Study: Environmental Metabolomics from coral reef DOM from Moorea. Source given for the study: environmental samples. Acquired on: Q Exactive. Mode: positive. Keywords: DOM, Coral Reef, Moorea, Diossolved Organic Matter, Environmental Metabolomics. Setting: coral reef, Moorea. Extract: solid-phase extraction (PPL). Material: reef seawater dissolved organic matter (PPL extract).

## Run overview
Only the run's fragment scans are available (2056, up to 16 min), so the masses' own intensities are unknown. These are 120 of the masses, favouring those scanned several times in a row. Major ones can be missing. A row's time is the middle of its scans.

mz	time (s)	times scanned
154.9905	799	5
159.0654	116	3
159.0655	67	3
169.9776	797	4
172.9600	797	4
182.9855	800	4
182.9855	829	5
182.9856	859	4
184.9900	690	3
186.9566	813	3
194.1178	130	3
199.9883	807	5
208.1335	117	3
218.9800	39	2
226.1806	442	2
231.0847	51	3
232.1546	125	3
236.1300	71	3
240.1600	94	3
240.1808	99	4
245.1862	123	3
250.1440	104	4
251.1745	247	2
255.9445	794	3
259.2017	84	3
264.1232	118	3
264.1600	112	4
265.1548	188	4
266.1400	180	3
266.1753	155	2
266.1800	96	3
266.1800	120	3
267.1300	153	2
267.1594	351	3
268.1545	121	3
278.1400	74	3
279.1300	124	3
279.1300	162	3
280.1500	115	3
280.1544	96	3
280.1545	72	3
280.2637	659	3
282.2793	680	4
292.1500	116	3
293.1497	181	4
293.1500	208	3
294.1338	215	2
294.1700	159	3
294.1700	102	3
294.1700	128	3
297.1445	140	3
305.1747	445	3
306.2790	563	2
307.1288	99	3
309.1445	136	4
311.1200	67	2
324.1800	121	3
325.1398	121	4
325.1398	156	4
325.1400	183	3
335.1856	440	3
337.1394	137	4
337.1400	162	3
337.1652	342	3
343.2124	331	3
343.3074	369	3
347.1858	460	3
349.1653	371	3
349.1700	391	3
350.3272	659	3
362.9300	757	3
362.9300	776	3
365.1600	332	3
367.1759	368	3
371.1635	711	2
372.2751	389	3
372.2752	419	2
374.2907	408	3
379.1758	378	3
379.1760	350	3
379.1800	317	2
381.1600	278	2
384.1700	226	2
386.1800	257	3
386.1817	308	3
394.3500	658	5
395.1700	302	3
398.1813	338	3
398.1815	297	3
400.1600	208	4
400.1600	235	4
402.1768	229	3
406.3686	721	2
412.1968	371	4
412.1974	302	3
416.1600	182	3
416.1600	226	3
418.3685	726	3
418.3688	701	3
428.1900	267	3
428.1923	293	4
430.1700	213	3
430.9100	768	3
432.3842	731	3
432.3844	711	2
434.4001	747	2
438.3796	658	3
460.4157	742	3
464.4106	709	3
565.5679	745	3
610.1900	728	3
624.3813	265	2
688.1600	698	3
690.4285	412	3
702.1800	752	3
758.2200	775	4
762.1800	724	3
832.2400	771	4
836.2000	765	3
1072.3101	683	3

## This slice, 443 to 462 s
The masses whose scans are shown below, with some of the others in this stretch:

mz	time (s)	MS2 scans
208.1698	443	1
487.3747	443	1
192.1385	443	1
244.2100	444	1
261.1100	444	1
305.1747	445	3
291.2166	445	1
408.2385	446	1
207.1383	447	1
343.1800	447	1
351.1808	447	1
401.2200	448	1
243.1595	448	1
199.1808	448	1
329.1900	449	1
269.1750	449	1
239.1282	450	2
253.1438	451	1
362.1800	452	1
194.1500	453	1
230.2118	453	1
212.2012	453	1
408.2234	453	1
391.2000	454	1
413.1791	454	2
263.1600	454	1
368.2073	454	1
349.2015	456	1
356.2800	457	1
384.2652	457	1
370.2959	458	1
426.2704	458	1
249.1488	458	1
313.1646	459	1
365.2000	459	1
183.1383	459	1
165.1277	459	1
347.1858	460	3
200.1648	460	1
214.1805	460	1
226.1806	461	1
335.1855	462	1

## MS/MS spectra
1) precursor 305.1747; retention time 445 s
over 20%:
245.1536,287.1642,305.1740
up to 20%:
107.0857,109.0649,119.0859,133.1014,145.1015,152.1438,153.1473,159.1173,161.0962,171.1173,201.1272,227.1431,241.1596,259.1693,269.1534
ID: The ion is C18H25O4+. Estimated probability 1.00.
Peaks:
- 107.0857: C8H11+
- 109.0649: C7H9O+
- 119.0859: C9H11+
- 133.1014: C10H13+
- 145.1015: C11H13+
- 159.1173: C12H15+
- 161.0962: C11H13O+
- 171.1173: C13H15+
- 201.1272: C14H17O+
- 227.1431: C16H19O+ loss of C2H6O3
- 241.1596: C17H21O+ loss of CH2O2 + H2O
- 245.1536: C16H21O2+ loss of C2H4O2
- 259.1693: C17H23O2+ loss of CH2O2
- 269.1534: C18H21O2+ loss of 2 H2O
- 287.1642: C18H23O3+ loss of H2O
- 305.1740: C18H25O4+ (precursor)

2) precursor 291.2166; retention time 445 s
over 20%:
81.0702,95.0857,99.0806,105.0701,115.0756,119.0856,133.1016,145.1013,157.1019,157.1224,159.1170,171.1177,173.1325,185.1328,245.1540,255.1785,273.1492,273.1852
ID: Ion formula probably C15H31O5+. This scan alone may not settle the call. Estimated probability 0.78.
Peaks:
- 81.0702: C6H9+
- 95.0857: C7H11+
- 99.0806: C6H11O+
- 105.0701: C8H9+
- 115.0756: C6H11O2+
- 119.0856: C9H11+
- 133.1016: C10H13+
- 145.1013: C11H13+
- 157.1019: C12H13+
- 157.1224: C9H17O2+
- 159.1170: C12H15+
- 173.1325: C13H17+

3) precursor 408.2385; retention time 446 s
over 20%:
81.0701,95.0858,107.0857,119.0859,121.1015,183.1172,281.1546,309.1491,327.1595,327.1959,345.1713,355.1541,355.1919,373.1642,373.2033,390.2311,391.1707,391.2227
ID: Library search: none. No formula scored well. Low-mass fragments fit 121.1015 C9H13+, 119.0859 C9H11+, 107.0857 C8H11+, 95.0858 C7H11+, 81.0701 C6H9+.

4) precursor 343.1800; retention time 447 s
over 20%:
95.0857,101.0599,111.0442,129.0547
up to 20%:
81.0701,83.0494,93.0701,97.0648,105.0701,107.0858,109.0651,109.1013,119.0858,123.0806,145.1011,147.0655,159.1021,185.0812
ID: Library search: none. No formula scored well. Low-mass fragments fit 159.1021 C8H15O3+, 145.1011 C11H13+, 129.0547 C6H9O3+, 123.0806 C8H11O+, 119.0858 C9H11+, 111.0442 C6H7O2+, 109.1013 C8H13+, 109.0651 C7H9O+, 107.0858 C8H11+, 105.0701 C8H9+, 101.0599 C5H9O2+, 97.0648 C6H9O+, 95.0857 C7H11+, 93.0701 C7H9+, 83.0494 C5H7O+, 81.0701 C6H9+.

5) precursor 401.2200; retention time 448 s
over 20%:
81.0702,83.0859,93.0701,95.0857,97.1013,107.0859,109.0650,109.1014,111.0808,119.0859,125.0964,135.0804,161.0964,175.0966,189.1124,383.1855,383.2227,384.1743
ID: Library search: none. No formula scored well. Low-mass fragments fit 135.0804 C9H11O+, 125.0964 C8H13O+, 119.0859 C9H11+, 111.0808 C7H11O+, 109.1014 C8H13+, 109.0650 C7H9O+, 107.0859 C8H11+, 97.1013 C7H13+, 95.0857 C7H11+, 93.0701 C7H9+, 83.0859 C6H11+, 81.0702 C6H9+.

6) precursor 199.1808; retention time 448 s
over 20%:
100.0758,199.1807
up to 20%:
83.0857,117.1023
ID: Likely formula C11H22N2O ([M+H]+, ion C11H23N2O+). Estimated probability 0.93.
Possible structures for C11H22N2O [M+H]+ (probability):
- 7% O=CNCCCCNC1CCCCC1 (in silico)
- 3% N-[3-(cyclohexylamino)propyl]acetamide, CC(=O)NCCCNC1CCCCC1 (in silico)
- 90% not listed
Peaks:
- 83.0857: C6H11+
- 100.0758: C5H10NO+ loss of C6H13N
- 117.1023: C5H13N2O+ loss of C6H10
- 199.1807: C11H23N2O+ (precursor)

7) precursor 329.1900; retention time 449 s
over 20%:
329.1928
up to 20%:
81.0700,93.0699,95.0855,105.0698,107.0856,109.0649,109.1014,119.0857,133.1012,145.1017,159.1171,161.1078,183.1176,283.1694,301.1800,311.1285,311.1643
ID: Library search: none. No formula scored well. Low-mass fragments fit 159.1171 C12H15+, 145.1017 C11H13+, 133.1012 C10H13+, 119.0857 C9H11+, 109.1014 C8H13+, 109.0649 C7H9O+, 107.0856 C8H11+, 105.0698 C8H9+, 95.0855 C7H11+, 93.0699 C7H9+, 81.0700 C6H9+.

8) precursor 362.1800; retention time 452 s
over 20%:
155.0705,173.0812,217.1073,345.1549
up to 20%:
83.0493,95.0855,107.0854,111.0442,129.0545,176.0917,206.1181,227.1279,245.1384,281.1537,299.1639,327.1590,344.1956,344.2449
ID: Tentatively 1,4,11,14-tetraoxacycloicosane-5,10,15,20-tetrone, O=C1CCCCC(=O)OCCOC(=O)CCCCC(=O)OCCO1 (C16H24O8, [M+NH4]+). Estimated probability 0.53. Class: Carboxylic acids and derivatives.
Possible structures for C16H24O8 [M+NH4]+ (probability):
- 53% 1,4,11,14-tetraoxacycloicosane-5,10,15,20-tetrone, O=C1CCCCC(=O)OCCOC(=O)CCCCC(=O)OCCO1
- 3% 1,6,11,16-tetraoxacycloicosane-2,5,12,15-tetrone, O=C1CCC(=O)OCCCCOC(=O)CCC(=O)OCCCCO1
- 44% not listed
Peaks:
- 111.0442: C6H7O2+
- 155.0705: C8H11O3+
- 173.0812: C8H13O4+
- 217.1073: C10H17O5+
- 245.1384: C12H21O5+
- 345.1549: C16H25O8+ loss of NH3

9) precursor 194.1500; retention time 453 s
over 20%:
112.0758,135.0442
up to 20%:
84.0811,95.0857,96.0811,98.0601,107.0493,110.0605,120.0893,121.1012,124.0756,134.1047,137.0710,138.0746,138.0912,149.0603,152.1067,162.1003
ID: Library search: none. No formula scored well. Low-mass fragments fit 84.0811 C5H10N+. Commonly read as 84.0811 (lysine or pipecolate immonium), though other structures fit.

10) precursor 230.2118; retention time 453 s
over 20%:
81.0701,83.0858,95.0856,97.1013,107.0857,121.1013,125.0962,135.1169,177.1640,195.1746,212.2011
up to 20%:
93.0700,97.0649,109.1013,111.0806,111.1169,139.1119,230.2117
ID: The ion is C13H28NO2+. Estimated probability 0.99. Class: Fatty Acyls.
Peaks:
- 81.0701: C6H9+
- 83.0858: C6H11+
- 93.0700: C7H9+
- 95.0856: C7H11+
- 97.0649: C6H9O+
- 97.1013: C7H13+
- 107.0857: C8H11+
- 109.1013: C8H13+
- 111.0806: C7H11O+
- 111.1169: C8H15+
- 121.1013: C9H13+
- 125.0962: C8H13O+
- 135.1169: C10H15+
- 177.1640: C13H21+ loss of 2 H2O + NH3
- 195.1746: C13H23O+ loss of H2O + NH3
- 212.2011: C13H26NO+ loss of H2O
- 230.2117: C13H28NO2+ (precursor)

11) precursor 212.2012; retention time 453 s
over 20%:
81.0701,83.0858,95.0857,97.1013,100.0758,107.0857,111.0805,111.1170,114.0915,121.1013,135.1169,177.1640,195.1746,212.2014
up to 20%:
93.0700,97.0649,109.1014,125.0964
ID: The ion is C13H26NO+. Estimated probability 0.99.
Peaks:
- 81.0701: C6H9+
- 83.0858: C6H11+
- 93.0700: C7H9+
- 95.0857: C7H11+
- 97.0649: C6H9O+
- 97.1013: C7H13+
- 100.0758: C5H10NO+
- 107.0857: C8H11+
- 109.1014: C8H13+
- 111.0805: C7H11O+
- 111.1170: C8H15+
- 114.0915: C6H12NO+ loss of C7H14
- 125.0964: C8H13O+ loss of C5H13N
- 135.1169: C10H15+
- 177.1640: C13H21+ loss of H2O + NH3
- 195.1746: C13H23O+ loss of NH3
- 212.2014: C13H26NO+ (precursor)

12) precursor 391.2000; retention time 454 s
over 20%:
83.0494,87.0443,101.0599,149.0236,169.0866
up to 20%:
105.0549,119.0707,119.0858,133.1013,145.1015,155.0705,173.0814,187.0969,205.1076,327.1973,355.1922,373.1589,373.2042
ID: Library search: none. No formula scored well. Low-mass fragments fit 169.0866 C9H13O3+, 155.0705 C8H11O3+, 105.0549 C4H9O3+, 101.0599 C5H9O2+, 87.0443 C4H7O2+, 83.0494 C5H7O+.

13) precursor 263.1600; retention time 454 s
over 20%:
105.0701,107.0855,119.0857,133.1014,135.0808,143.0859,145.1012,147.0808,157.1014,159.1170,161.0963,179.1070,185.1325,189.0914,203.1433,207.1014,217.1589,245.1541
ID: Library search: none. No formula scored well. Low-mass fragments fit 107.0855 C8H11+.

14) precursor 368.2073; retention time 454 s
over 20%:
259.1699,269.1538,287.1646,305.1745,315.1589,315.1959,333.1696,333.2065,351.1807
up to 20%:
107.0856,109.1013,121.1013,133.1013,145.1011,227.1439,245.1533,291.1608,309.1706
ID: Likely formula C19H26O6 ([M+NH4]+, ion C19H30NO6+). Estimated probability 0.94.
Peaks:
- 107.0856: C8H11+
- 109.1013: C8H13+
- 121.1013: C9H13+
- 133.1013: C10H13+
- 145.1011: C11H13+
- 227.1439: C16H19O+
- 245.1533: C16H21O2+
- 259.1699: C17H23O2+
- 269.1538: C18H21O2+
- 287.1646: C18H23O3+
- 305.1745: C18H25O4+ loss of CH5NO2
- 309.1706: C17H25O5+ loss of C2H5NO
- 315.1589: C19H23O4+ loss of 2 H2O + NH3
- 333.1696: C19H25O5+ loss of H2O + NH3
- 351.1807: C19H27O6+ loss of NH3

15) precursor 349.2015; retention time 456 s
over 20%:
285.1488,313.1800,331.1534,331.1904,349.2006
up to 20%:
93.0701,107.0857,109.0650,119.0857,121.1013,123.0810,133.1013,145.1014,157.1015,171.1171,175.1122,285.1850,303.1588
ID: The ion is C20H29O5+. Estimated probability 1.00.
Peaks:
- 93.0701: C7H9+
- 107.0857: C8H11+
- 109.0650: C7H9O+
- 119.0857: C9H11+
- 121.1013: C9H13+
- 123.0810: C8H11O+
- 133.1013: C10H13+
- 145.1014: C11H13+
- 157.1015: C12H13+
- 171.1171: C13H15+
- 175.1122: C12H15O+
- 285.1488: C18H21O3+
- 285.1850: C19H25O2+ loss of CH2O2 + H2O
- 303.1588: C18H23O4+ loss of C2H6O
- 313.1800: C20H25O3+ loss of 2 H2O
- 331.1904: C20H27O4+ loss of H2O
- 349.2006: C20H29O5+ (precursor)

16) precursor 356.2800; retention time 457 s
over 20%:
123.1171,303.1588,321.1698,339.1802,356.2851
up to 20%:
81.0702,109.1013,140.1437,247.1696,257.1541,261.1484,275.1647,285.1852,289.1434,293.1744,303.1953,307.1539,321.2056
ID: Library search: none. No formula scored well. Low-mass fragments fit 140.1437 C9H18N+, 123.1171 C9H15+, 109.1013 C8H13+, 81.0702 C6H9+.

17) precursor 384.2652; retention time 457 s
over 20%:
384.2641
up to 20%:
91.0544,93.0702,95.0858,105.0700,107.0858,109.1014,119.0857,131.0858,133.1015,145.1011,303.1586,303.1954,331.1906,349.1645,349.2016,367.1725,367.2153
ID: Ion formula probably C23H34N3O2+. This ion alone may not settle the call. Estimated probability 0.54.
Peaks:
- 91.0544: C7H7+
- 93.0702: C7H9+
- 95.0858: C7H11+
- 105.0700: C8H9+
- 107.0858: C8H11+
- 109.1014: C8H13+
- 119.0857: C9H11+
- 131.0858: C10H11+
- 133.1015: C10H13+
- 145.1011: C11H13+
- 303.1954: C17H25N3O2+•
- 384.2641: C23H34N3O2+ (precursor)

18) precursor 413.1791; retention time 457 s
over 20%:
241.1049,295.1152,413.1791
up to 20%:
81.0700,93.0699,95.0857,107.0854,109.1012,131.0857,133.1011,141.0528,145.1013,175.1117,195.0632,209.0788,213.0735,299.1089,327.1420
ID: Likely formula C18H30O9 ([M+Na]+, ion C18H30NaO9+). Estimated probability 0.98.
Peaks:
- 81.0700: C6H9+
- 93.0699: C7H9+
- 95.0857: C7H11+
- 107.0854: C8H11+
- 109.1012: C8H13+
- 131.0857: C10H11+
- 133.1011: C10H13+
- 141.0528: C5H10NaO3+
- 145.1013: C11H13+
- 175.1117: C12H15O+
- 195.0632: C8H12NaO4+
- 209.0788: C9H14NaO4+
- 213.0735: C8H14NaO5+
- 241.1049: C10H18NaO5+
- 295.1152: C13H20NaO6+
- 327.1420: C14H24NaO7+ loss of C4H6O2
- 413.1791: C18H30NaO9+ (precursor)

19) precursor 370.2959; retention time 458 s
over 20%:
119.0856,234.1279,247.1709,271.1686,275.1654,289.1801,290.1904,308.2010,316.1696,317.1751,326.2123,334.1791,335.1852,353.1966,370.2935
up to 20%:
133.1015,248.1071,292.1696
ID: The ion is C21H40NO4+. Some main peaks are unassigned, so the spectrum may be mixed.

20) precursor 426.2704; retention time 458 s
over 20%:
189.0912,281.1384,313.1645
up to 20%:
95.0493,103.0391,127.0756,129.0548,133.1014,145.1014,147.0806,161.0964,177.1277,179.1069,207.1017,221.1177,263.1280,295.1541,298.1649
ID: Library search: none. Formula candidates: C19H40NO9+ 0.16. Low-mass fragments fit 145.1014 C11H13+, 129.0548 C6H9O3+, 95.0493 C6H7O+.

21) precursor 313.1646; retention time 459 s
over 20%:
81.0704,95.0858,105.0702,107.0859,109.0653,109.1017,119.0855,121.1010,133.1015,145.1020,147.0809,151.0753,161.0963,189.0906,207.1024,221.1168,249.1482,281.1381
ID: Likely formula C16H24O6 ([M+H]+, ion C16H25O6+). Estimated probability 0.92.
Peaks:
- 81.0704: C6H9+
- 95.0858: C7H11+
- 105.0702: C8H9+
- 107.0859: C8H11+
- 109.0653: C7H9O+
- 109.1017: C8H13+
- 119.0855: C9H11+
- 121.1010: C9H13+
- 133.1015: C10H13+
- 145.1020: C11H13+
- 147.0809: C10H11O+
- 151.0753: C9H11O2+
- 161.0963: C11H13O+
- 207.1024: C12H15O3+
- 221.1168: C13H17O3+ loss of C3H8O3
- 249.1482: C15H21O3+ loss of CH2O2 + H2O
- 281.1381: C15H21O5+ loss of CH4O

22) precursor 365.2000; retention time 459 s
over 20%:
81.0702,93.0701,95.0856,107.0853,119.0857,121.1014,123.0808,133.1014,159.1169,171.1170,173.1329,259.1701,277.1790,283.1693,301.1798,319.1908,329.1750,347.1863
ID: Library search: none. No formula scored well. Low-mass fragments fit 173.1329 C13H17+, 171.1170 C13H15+, 159.1169 C12H15+, 133.1014 C10H13+, 123.0808 C8H11O+, 121.1014 C9H13+, 119.0857 C9H11+, 107.0853 C8H11+, 95.0856 C7H11+, 93.0701 C7H9+, 81.0702 C6H9+.

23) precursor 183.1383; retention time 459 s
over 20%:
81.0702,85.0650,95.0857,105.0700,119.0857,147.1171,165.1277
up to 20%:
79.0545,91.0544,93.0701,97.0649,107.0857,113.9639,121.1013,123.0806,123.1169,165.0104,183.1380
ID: The ion is C11H19O2+. Estimated probability 1.00.
Peaks:
- 79.0545: C6H7+
- 81.0702: C6H9+
- 85.0650: C5H9O+ loss of C6H10O
- 91.0544: C7H7+
- 93.0701: C7H9+ loss of C4H10O2
- 95.0857: C7H11+ loss of C4H8O2
- 97.0649: C6H9O+ loss of C5H10O
- 105.0700: C8H9+
- 107.0857: C8H11+ loss of C3H8O2
- 119.0857: C9H11+
- 121.1013: C9H13+ loss of C2H6O2
- 123.0806: C8H11O+ loss of C3H8O
- 123.1169: C9H15+ loss of C2H4O2
- 147.1171: C11H15+ loss of 2 H2O
- 165.1277: C11H17O+ loss of H2O
- 183.1380: C11H19O2+ (precursor)

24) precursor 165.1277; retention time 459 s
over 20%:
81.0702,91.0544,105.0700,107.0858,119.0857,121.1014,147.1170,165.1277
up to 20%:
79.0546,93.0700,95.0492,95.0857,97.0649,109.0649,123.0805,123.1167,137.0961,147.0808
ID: The ion is C11H17O+. Estimated probability 1.00. Class: Organooxygen compounds.
Peaks:
- 79.0546: C6H7+ loss of C5H10O
- 81.0702: C6H9+ loss of C5H8O
- 91.0544: C7H7+ loss of C4H10O
- 93.0700: C7H9+ loss of C4H8O
- 95.0492: C6H7O+ loss of C5H10
- 95.0857: C7H11+ loss of C4H6O
- 97.0649: C6H9O+ loss of C5H8
- 105.0700: C8H9+ loss of C3H8O
- 107.0858: C8H11+ loss of C3H6O
- 109.0649: C7H9O+ loss of C4H8
- 119.0857: C9H11+ loss of C2H6O
- 121.1014: C9H13+ loss of C2H4O
- 123.0805: C8H11O+ loss of C3H6
- 123.1167: C9H15+ loss of C2H2O
- 137.0961: C9H13O+ loss of C2H4
- 147.1170: C11H15+ loss of H2O
- 165.1277: C11H17O+ (precursor)

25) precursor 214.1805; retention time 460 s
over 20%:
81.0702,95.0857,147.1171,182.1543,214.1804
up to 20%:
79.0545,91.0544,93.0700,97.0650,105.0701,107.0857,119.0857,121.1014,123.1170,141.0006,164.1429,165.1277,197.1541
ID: The ion is C12H24NO2+. Estimated probability 1.00.
Peaks:
- 79.0545: C6H7+
- 81.0702: C6H9+
- 91.0544: C7H7+
- 93.0700: C7H9+
- 95.0857: C7H11+
- 97.0650: C6H9O+
- 105.0701: C8H9+
- 107.0857: C8H11+
- 119.0857: C9H11+
- 121.1014: C9H13+
- 123.1170: C9H15+ loss of C3H9NO2
- 147.1171: C11H15+
- 164.1429: C11H18N+
- 165.1277: C11H17O+
- 182.1543: C11H20NO+ loss of CH4O
- 197.1541: C12H21O2+ loss of NH3
- 214.1804: C12H24NO2+ (precursor)

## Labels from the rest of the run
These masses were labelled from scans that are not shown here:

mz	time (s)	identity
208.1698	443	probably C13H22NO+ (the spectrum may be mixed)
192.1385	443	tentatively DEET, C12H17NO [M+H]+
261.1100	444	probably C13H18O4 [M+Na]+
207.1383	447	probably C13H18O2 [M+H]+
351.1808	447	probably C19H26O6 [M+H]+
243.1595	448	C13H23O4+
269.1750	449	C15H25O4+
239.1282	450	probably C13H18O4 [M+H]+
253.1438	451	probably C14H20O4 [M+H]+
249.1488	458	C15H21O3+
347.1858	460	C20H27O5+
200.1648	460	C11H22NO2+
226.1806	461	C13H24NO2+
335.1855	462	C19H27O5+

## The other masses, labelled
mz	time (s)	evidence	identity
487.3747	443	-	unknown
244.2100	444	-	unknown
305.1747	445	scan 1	C18H25O4+
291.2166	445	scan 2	tentatively C15H31O5+
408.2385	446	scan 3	unknown
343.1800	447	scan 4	unknown
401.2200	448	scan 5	unknown
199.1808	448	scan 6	probably C11H22N2O [M+H]+
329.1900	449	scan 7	unknown
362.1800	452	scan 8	tentatively 1,4,11,14-tetraoxacycloicosane-5,10,15,20-tetrone, C16H24O8 [M+NH4]+, usually a lab contaminant
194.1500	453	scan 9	unknown
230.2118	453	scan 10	C13H28NO2+
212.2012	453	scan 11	C13H26NO+
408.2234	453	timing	probably [M+NH4]+ of the molecule that gives 413.1791 (C18H30O9)
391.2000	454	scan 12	unknown
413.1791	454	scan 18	probably C18H30O9 [M+Na]+
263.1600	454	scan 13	unknown
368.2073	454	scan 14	probably C19H26O6 [M+NH4]+
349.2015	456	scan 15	C20H29O5+
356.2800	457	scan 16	unknown
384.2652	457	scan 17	tentatively C23H34N3O2+
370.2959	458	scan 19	probably C21H40NO4+ (the spectrum may be mixed)
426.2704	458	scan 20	unknown
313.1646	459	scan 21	probably C16H24O6 [M+H]+
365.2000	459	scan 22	unknown
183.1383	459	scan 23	C11H19O2+
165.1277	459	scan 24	C11H17O+
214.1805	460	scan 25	C12H24NO2+

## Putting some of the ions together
- At 454 s, 2 masses probably come from one molecule, C18H30O9: 413.1791 [M+Na]+ and 408.2234 [M+NH4]+.